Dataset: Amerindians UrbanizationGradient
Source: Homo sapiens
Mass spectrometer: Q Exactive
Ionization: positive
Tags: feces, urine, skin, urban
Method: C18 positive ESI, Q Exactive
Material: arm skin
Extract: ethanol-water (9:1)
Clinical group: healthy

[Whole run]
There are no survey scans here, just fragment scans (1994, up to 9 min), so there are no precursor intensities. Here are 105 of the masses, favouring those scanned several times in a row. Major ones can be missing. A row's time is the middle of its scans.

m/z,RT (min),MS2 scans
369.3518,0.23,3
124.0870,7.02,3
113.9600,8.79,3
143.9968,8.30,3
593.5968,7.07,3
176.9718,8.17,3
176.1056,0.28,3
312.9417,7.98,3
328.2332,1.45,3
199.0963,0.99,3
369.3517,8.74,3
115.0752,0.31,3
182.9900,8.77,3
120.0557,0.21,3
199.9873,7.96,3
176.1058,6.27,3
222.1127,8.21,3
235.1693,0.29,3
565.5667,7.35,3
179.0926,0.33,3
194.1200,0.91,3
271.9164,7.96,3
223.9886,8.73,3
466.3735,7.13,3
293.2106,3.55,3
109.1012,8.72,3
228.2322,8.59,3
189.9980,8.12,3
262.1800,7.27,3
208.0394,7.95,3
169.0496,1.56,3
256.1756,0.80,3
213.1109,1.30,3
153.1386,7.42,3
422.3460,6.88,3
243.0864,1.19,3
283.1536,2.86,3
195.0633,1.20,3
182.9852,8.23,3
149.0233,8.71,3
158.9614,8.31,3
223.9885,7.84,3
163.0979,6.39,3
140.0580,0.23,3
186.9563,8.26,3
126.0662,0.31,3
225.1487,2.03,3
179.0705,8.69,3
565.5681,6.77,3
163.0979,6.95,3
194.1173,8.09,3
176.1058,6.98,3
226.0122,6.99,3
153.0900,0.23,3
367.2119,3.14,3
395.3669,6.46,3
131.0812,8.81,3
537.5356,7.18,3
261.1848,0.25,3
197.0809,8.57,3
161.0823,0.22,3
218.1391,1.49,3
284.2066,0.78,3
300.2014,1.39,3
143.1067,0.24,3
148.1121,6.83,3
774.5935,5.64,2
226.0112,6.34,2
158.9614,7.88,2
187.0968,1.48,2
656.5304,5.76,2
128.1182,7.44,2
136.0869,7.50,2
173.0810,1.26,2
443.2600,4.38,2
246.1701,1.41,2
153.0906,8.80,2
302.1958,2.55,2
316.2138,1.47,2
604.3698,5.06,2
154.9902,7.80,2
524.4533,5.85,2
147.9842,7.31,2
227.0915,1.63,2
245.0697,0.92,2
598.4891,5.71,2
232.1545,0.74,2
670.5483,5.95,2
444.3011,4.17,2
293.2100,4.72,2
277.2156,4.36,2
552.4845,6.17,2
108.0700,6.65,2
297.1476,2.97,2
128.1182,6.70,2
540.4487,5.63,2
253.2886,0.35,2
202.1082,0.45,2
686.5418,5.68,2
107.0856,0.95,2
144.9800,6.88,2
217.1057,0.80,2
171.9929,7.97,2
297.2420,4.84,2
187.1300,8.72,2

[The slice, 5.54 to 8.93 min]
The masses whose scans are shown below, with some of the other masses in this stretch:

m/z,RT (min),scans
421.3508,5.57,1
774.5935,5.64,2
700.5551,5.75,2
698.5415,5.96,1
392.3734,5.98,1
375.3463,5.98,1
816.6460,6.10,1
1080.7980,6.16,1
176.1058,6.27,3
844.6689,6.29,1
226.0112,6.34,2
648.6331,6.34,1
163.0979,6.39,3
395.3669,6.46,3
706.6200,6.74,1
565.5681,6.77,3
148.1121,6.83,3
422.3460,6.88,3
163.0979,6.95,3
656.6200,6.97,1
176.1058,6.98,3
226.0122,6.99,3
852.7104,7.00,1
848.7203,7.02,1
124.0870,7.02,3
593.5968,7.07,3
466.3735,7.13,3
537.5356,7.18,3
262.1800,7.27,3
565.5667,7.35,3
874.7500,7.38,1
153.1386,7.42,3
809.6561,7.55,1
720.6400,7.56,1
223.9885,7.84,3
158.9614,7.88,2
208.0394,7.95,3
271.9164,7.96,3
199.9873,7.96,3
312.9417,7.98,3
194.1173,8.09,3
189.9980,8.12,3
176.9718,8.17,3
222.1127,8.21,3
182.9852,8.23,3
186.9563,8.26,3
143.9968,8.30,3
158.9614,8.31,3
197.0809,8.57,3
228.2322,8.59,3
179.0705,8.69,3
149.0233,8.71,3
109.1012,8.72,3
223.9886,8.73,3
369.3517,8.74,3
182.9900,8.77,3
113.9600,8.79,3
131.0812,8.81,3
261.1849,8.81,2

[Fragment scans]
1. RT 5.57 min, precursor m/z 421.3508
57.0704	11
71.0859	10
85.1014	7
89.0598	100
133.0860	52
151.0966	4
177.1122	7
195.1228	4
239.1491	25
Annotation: Likely formula C23H48O6 ([M+H]+, ion C23H49O6+). Likely class: Organooxygen compounds.
Structure candidates for C23H48O6 [M+H]+, most likely first: 0.48 2-[2-[2-[2-(2-tridecoxyethoxy)ethoxy]ethoxy]ethoxy]ethanol, CCCCCCCCCCCCCOCCOCCOCCOCCOCCO; 0.52 not listed
Fragment ions: 239.1491 C10H23O6+; 195.1228 C8H19O5+; 151.0966 C6H15O4+; 85.1014 C6H13+; 71.0859 C5H11+; 57.0704 C4H9+

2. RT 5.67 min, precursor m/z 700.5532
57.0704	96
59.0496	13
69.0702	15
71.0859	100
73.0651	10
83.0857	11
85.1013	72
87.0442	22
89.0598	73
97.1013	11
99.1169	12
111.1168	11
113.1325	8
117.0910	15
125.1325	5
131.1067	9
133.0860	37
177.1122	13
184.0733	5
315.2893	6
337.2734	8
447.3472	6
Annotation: Likely formula C36H74O11 ([M+NH4]+, ion C36H78NO11+). Likely class: Organooxygen compounds.
Structure candidates for C36H74O11 [M+NH4]+, most likely first: 0.11 CCCCCCCCCCCCCOCCOCCOCCOCCOCCOCCOCCOCCOCCOCCOC(C)C; 0.08 CCCCCCCCCCCCCOCC(C)OCC(C)OCC(C)OCCOCCOCCOCCOCCOCCOCCO; 0.05 CCCCCCCCCCCCCCCCOCCOCCOCCOCCOCCOCCOCCOCCOCCOCCO; 0.76 not listed
Fragment ions: 337.2734 C21H37O3+; 315.2893 C19H39O3+; 177.1122 C8H17O4+; 133.0860 C6H13O3+; 131.1067 C7H15O2+; 125.1325 C9H17+; 117.0910 C6H13O2+; 113.1325 C8H17+; 111.1168 C8H15+; 99.1169 C7H15+; 97.1013 C7H13+; 89.0598 C4H9O2+; 87.0442 C4H7O2+; 85.1013 C6H13+; 83.0857 C6H11+; 73.0651 C4H9O+; 71.0859 C5H11+; 69.0702 C5H9+; 59.0496 C3H7O+; 57.0704 C4H9+

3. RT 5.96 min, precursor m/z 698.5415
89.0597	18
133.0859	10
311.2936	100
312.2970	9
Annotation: Likely CCCCCCCCCCCCCCCCCC(=O)OCCOCCOCCOCCOCCOCCOCCOCCOCCO or a close isomer (C36H72O11, [M+NH4]+). Likely class: Fatty Acyls.
Fragment ions: 311.2936 C20H39O2+; 133.0859 C6H13O3+; 89.0597 C4H9O2+

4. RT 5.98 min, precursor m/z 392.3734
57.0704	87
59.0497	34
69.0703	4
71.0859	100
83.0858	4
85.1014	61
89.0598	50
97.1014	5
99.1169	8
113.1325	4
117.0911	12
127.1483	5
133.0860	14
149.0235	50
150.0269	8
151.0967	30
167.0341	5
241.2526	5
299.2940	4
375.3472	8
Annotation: Likely formula C22H46O4 ([M+NH4]+, ion C22H50NO4+). Likely class: Organooxygen compounds.
Structure candidates for C22H46O4 [M+NH4]+, most likely first: 0.10 CCCCCCCCCCCCCOCC(C)OCC(C)OCC(C)O (in silico); 0.90 not listed
Fragment ions: 375.3472 C22H47O4+; 299.2940 C19H39O2+; 151.0967 C6H15O4+; 127.1483 C9H19+; 117.0911 C6H13O2+; 113.1325 C8H17+; 99.1169 C7H15+; 97.1014 C7H13+; 85.1014 C6H13+; 83.0858 C6H11+; 71.0859 C5H11+; 69.0703 C5H9+; 59.0497 C3H7O+; 57.0704 C4H9+

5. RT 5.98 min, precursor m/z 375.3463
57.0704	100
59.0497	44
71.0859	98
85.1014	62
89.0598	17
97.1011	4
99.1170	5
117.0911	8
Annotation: Appears at about the same time as scan 4, and the two masses fit one molecule, C22H46O4, as [M+NH4]+ there and [M+H]+ here. So this ion is probably C22H47O4+.
Fragment ions: 99.1170 C7H15+; 97.1011 C7H13+; 85.1014 C6H13+; 71.0859 C5H11+; 57.0704 C4H9+

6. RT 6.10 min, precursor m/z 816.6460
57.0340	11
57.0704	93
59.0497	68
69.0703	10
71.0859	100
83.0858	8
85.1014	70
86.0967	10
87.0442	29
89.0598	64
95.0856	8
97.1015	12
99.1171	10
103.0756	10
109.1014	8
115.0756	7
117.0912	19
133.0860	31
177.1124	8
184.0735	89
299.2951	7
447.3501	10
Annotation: Fragments are those of a phosphatidylcholine. Mass fits PC 38:1, C46H90NO8P, as [M+H]+.
Fragment ions: 299.2951 C19H39O2+; 184.0735 C5H15NO4P+; 117.0912 C6H13O2+; 115.0756 C6H11O2+; 109.1014 C8H13+; 103.0756 C5H11O2+; 99.1171 C7H15+; 97.1015 C7H13+; 95.0856 C7H11+; 87.0442 C4H7O2+; 86.0967 C5H12N+; 85.1014 C6H13+; 83.0858 C6H11+; 71.0859 C5H11+; 69.0703 C5H9+; 59.0497 C3H7O+; 57.0704 C4H9+; 57.0340 C3H5O+

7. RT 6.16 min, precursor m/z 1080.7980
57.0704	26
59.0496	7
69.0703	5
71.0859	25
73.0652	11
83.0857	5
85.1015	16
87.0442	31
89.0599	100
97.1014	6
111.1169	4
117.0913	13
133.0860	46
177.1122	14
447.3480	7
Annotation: Likely formula C54H110O19 ([M+NH4]+, ion C54H114NO19+). Likely class: Organooxygen compounds.
Structure candidates for C54H110O19 [M+NH4]+, most likely first: 0.44 CCCCCCCCCCCCCCCCCCOCCOCCOCCOCCOCCOCCOCCOCCOCCOCCOCCOCCOCCOCCOCCOCCOCCOCCO; 0.56 not listed
Fragment ions: 447.3480 C28H47O4+; 177.1122 C8H17O4+; 133.0860 C6H13O3+; 117.0913 C6H13O2+; 111.1169 C8H15+; 97.1014 C7H13+; 89.0599 C4H9O2+; 87.0442 C4H7O2+; 85.1015 C6H13+; 83.0857 C6H11+; 73.0652 C4H9O+; 71.0859 C5H11+; 69.0703 C5H9+; 59.0496 C3H7O+; 57.0704 C4H9+

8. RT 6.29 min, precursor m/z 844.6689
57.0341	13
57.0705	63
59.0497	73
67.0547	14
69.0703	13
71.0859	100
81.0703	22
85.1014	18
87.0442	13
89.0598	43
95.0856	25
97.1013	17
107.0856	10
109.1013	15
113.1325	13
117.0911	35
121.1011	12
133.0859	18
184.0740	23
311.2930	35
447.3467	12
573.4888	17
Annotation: Low-mass fragments fit 121.1011 C9H13+, 113.1325 C8H17+, 109.1013 C8H13+, 107.0856 C8H11+, 97.1013 C7H13+, 95.0856 C7H11+, 89.0598 C4H9O2+, 87.0442 C4H7O2+, 85.1014 C6H13+, 81.0703 C6H9+, 71.0859 C5H11+, 69.0703 C5H9+, 67.0547 C5H7+, 59.0497 C3H7O+, 57.0705 C4H9+, 57.0341 C3H5O+. Often a marker: 89.0598 (polyethylene glycol unit); isomers are possible.

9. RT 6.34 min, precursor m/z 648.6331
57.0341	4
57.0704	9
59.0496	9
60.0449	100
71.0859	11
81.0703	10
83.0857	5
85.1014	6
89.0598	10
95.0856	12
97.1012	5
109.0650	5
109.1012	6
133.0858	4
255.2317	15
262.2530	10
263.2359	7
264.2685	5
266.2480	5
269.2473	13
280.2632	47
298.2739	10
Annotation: Ion formula C42H82NO3+; adduct and structure open.
Fragment ions: 298.2739 C18H36NO2+; 280.2632 C18H34NO+; 269.2473 C17H33O2+; 266.2480 C17H32NO+; 264.2685 C18H34N+; 263.2359 C18H31O+; 262.2530 C18H32N+; 255.2317 C16H31O2+; 109.1012 C8H13+; 109.0650 C7H9O+; 97.1012 C7H13+; 95.0856 C7H11+; 85.1014 C6H13+; 83.0857 C6H11+; 81.0703 C6H9+; 71.0859 C5H11+; 60.0449 C2H6NO+; 59.0496 C3H7O+; 57.0704 C4H9+; 57.0341 C3H5O+

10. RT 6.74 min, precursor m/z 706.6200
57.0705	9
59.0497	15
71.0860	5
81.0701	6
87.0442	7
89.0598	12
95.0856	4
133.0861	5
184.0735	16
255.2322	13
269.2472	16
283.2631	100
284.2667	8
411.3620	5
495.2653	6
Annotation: Tentatively CCCCCCCCCCCCCCCC(=O)OCCOCCOCCOCCOCCOCCOCCCCCCCCCCCC or a related isomer (C40H80O8, [M+NH4]+).
Fragment ions: 283.2631 C18H35O2+; 269.2472 C17H33O2+; 255.2322 C16H31O2+; 95.0856 C7H11+; 87.0442 C4H7O2+; 81.0701 C6H9+; 71.0860 C5H11+; 59.0497 C3H7O+; 57.0705 C4H9+

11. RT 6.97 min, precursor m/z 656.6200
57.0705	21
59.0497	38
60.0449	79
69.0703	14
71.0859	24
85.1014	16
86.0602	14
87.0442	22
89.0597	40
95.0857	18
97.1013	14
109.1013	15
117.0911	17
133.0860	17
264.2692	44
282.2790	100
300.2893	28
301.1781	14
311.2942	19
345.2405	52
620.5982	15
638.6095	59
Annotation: Likely formula C40H81NO5 ([M+H]+, ion C40H82NO5+). Likely class: Sphingolipids.
Fragment ions: 638.6095 C40H80NO4+; 620.5982 C40H78NO3+; 311.2942 C20H39O2+; 300.2893 C18H38NO2+; 282.2790 C18H36NO+; 264.2692 C18H34N+; 117.0911 C6H13O2+; 109.1013 C8H13+; 97.1013 C7H13+; 95.0857 C7H11+; 87.0442 C4H7O2+; 86.0602 C4H8NO+; 85.1014 C6H13+; 71.0859 C5H11+; 69.0703 C5H9+; 60.0449 C2H6NO+; 59.0497 C3H7O+; 57.0705 C4H9+

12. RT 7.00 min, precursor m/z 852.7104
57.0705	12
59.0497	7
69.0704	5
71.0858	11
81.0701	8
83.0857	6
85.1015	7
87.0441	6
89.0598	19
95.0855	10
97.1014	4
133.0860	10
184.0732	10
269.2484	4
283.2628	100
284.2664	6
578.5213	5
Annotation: Low-mass fragments fit 95.0855 C7H11+, 89.0598 C4H9O2+, 87.0441 C4H7O2+, 85.1015 C6H13+, 83.0857 C6H11+, 81.0701 C6H9+, 71.0858 C5H11+, 59.0497 C3H7O+, 57.0705 C4H9+. Often a marker: 89.0598 (polyethylene glycol unit); isomers are possible.

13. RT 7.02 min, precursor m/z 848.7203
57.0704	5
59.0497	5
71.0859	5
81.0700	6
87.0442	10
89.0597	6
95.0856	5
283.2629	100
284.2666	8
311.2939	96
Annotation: Low-mass fragments fit 89.0597 C4H9O2+, 87.0442 C4H7O2+, 81.0700 C6H9+, 71.0859 C5H11+.

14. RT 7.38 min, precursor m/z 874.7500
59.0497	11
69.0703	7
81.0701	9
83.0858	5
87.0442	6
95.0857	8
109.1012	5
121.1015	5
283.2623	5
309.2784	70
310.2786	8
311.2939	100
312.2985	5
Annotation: Low-mass fragments fit 121.1015 C9H13+, 109.1012 C8H13+, 95.0857 C7H11+, 87.0442 C4H7O2+, 83.0858 C6H11+, 81.0701 C6H9+, 69.0703 C5H9+, 59.0497 C3H7O+.

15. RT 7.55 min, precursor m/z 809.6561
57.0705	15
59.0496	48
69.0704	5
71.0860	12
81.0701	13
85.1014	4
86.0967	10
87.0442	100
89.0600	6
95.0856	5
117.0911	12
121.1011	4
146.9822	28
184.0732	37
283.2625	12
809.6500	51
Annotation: Low-mass fragments fit 95.0856 C7H11+, 89.0600 C4H9O2+, 87.0442 C4H7O2+, 86.0967 C5H12N+, 81.0701 C6H9+, 71.0860 C5H11+, 59.0496 C3H7O+, 57.0705 C4H9+.

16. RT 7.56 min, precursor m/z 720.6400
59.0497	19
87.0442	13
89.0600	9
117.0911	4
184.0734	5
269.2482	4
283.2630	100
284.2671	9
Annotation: Tentatively CCCCCCCCCCCCCCCC(=O)OCCOCCOCCOCCOCCOCCOCCCCCCCCCCCCC or a related isomer (C41H82O8, [M+NH4]+).
Fragment ions: 283.2630 C18H35O2+; 269.2482 C17H33O2+; 117.0911 C6H13O2+; 87.0442 C4H7O2+; 59.0497 C3H7O+

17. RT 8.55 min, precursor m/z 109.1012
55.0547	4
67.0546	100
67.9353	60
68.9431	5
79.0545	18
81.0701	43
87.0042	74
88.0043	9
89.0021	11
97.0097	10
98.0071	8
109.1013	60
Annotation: Ion formula C8H13+; adduct and structure open.
Structure candidates for C8H12 [M+H]+, most likely first: 0.06 4-Vinylcyclohexene, C=CC1CC=CCC1; 0.04 1,3-Octadiene, C1=CCCCCC=C1; 0.90 not listed
Fragment ions: 109.1013 C8H13+ (precursor); 81.0701 C6H9+; 79.0545 C6H7+; 67.0546 C5H7+; 55.0547 C4H7+

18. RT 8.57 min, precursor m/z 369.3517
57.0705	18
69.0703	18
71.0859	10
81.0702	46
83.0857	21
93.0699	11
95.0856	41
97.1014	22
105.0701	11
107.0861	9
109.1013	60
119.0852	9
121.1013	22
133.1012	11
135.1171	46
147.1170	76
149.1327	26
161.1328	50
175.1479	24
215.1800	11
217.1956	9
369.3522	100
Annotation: Ion formula C27H45+; adduct and structure open. Likely class: Steroids and steroid derivatives.
Fragment ions: 369.3522 C27H45+ (precursor); 217.1956 C16H25+; 215.1800 C16H23+; 175.1479 C13H19+; 161.1328 C12H17+; 149.1327 C11H17+; 147.1170 C11H15+; 135.1171 C10H15+; 133.1012 C10H13+; 121.1013 C9H13+; 119.0852 C9H11+; 109.1013 C8H13+; 107.0861 C8H11+; 105.0701 C8H9+; 97.1014 C7H13+; 95.0856 C7H11+; 93.0699 C7H9+; 83.0857 C6H11+; 81.0702 C6H9+; 71.0859 C5H11+; 69.0703 C5H9+; 57.0705 C4H9+

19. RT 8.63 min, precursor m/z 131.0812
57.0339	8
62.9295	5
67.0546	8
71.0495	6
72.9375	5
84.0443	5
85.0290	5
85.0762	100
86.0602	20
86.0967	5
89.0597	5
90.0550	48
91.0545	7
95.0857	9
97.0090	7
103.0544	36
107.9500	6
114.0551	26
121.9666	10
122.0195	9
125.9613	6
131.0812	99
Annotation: Ion formula C5H11N2O2+; adduct and structure open. Likely class: Carboxylic acids and derivatives.
Fragment ions: 131.0812 C5H11N2O2+ (precursor); 114.0551 C5H8NO2+; 90.0550 C3H8NO2+; 89.0597 C4H9O2+; 86.0602 C4H8NO+; 85.0762 C4H9N2+; 85.0290 C4H5O2+; 84.0443 C4H6NO+; 71.0495 C4H7O+; 57.0339 C3H5O+

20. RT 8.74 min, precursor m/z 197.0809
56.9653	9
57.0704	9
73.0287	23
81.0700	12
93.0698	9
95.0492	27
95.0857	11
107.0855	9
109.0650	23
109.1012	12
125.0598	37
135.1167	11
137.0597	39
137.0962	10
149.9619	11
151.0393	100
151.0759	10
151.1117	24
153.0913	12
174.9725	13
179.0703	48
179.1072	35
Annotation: Likely formula C10H12O4 ([M+H]+, ion C10H13O4+).
Structure candidates for C10H12O4 [M+H]+, most likely first: 0.07 COc1ccc(O)c(C(=O)CCO)c1 (in silico); 0.06 beta-Hydroxypropiovanillone, COc1cc(C(=O)CCO)ccc1O; 0.87 not listed
Fragment ions: 179.0703 C10H11O3+; 153.0913 C9H13O2+; 151.0759 C9H11O2+; 151.0393 C8H7O3+; 137.0597 C8H9O2+; 125.0598 C7H9O2+; 109.1012 C8H13+; 109.0650 C7H9O+; 107.0855 C8H11+; 95.0857 C7H11+; 95.0492 C6H7O+; 93.0698 C7H9+; 81.0700 C6H9+; 73.0287 C3H5O2+; 57.0704 C4H9+

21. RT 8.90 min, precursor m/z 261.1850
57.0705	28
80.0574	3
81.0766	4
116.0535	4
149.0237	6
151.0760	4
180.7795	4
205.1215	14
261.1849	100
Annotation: Ion formula C17H25O2+; adduct and structure open.
Fragment ions: 261.1849 C17H25O2+ (precursor); 205.1215 C13H17O2+; 151.0760 C9H11O2+; 57.0705 C4H9+

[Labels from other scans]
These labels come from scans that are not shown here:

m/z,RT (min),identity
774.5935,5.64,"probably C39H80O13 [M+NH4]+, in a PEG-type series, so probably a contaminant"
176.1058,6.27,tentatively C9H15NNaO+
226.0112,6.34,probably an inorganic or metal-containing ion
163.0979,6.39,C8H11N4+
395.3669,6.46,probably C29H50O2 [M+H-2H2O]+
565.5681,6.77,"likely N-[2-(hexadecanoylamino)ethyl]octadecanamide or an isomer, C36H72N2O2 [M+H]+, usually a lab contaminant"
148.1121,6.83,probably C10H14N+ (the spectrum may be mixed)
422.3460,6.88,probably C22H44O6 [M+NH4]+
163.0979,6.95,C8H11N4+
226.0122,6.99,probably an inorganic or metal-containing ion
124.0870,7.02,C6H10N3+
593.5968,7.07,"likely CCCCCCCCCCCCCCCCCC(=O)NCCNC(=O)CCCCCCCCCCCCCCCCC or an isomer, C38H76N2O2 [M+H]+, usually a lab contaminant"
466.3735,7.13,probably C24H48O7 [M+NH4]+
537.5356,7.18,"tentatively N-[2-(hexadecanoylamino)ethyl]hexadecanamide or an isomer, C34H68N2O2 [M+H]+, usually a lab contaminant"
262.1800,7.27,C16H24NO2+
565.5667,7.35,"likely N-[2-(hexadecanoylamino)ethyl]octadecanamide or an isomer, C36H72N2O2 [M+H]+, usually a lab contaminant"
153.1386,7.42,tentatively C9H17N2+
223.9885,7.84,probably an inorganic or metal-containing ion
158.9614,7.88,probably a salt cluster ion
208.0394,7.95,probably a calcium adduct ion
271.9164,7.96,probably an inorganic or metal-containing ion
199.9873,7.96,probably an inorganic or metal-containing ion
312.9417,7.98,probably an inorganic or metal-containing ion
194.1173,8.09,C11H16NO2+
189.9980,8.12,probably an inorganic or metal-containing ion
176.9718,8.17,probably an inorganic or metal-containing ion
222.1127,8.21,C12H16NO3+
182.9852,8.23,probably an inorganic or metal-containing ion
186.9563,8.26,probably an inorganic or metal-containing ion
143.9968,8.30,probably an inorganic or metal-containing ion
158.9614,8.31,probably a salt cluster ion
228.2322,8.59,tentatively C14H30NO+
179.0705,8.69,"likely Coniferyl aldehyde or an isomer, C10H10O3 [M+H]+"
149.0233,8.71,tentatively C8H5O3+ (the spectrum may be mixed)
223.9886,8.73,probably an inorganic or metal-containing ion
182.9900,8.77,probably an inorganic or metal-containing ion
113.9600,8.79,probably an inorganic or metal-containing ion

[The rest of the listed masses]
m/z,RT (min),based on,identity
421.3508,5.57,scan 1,probably C23H48O6 [M+H]+
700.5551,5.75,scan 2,"probably C36H74O11 [M+NH4]+, in a PEG-type series, so probably a contaminant"
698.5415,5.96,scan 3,"likely CCCCCCCCCCCCCCCCCC(=O)OCCOCCOCCOCCOCCOCCOCCOCCOCCO or an isomer, C36H72O11 [M+NH4]+, usually a lab contaminant"
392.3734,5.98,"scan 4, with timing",probably [M+NH4]+ of the molecule that gives 375.3463 (C22H46O4)
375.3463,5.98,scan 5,probably C22H46O4 [M+H]+
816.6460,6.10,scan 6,"PC 38:1, C46H90NO8P [M+H]+"
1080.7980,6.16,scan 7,probably C54H110O19 [M+NH4]+
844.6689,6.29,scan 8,no label
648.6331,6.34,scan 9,C42H82NO3+
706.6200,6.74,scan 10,"tentatively CCCCCCCCCCCCCCCC(=O)OCCOCCOCCOCCOCCOCCOCCCCCCCCCCCC or an isomer, C40H80O8 [M+NH4]+, usually a lab contaminant"
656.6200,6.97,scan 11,probably C40H81NO5 [M+H]+
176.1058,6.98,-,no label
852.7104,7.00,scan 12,no label
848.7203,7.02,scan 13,no label
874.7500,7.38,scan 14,no label
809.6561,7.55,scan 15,no label
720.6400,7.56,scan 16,"tentatively CCCCCCCCCCCCCCCC(=O)OCCOCCOCCOCCOCCOCCOCCCCCCCCCCCCC or an isomer, C41H82O8 [M+NH4]+, usually a lab contaminant"
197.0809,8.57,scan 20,probably C10H12O4 [M+H]+
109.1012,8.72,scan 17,C8H13+
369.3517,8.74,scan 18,C27H45+
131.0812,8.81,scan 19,C5H11N2O2+
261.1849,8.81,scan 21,C17H25O2+

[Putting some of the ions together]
- At 5.98 min, 2 masses probably come from one molecule, C22H46O4: 375.3463 [M+H]+ and 392.3734 [M+NH4]+.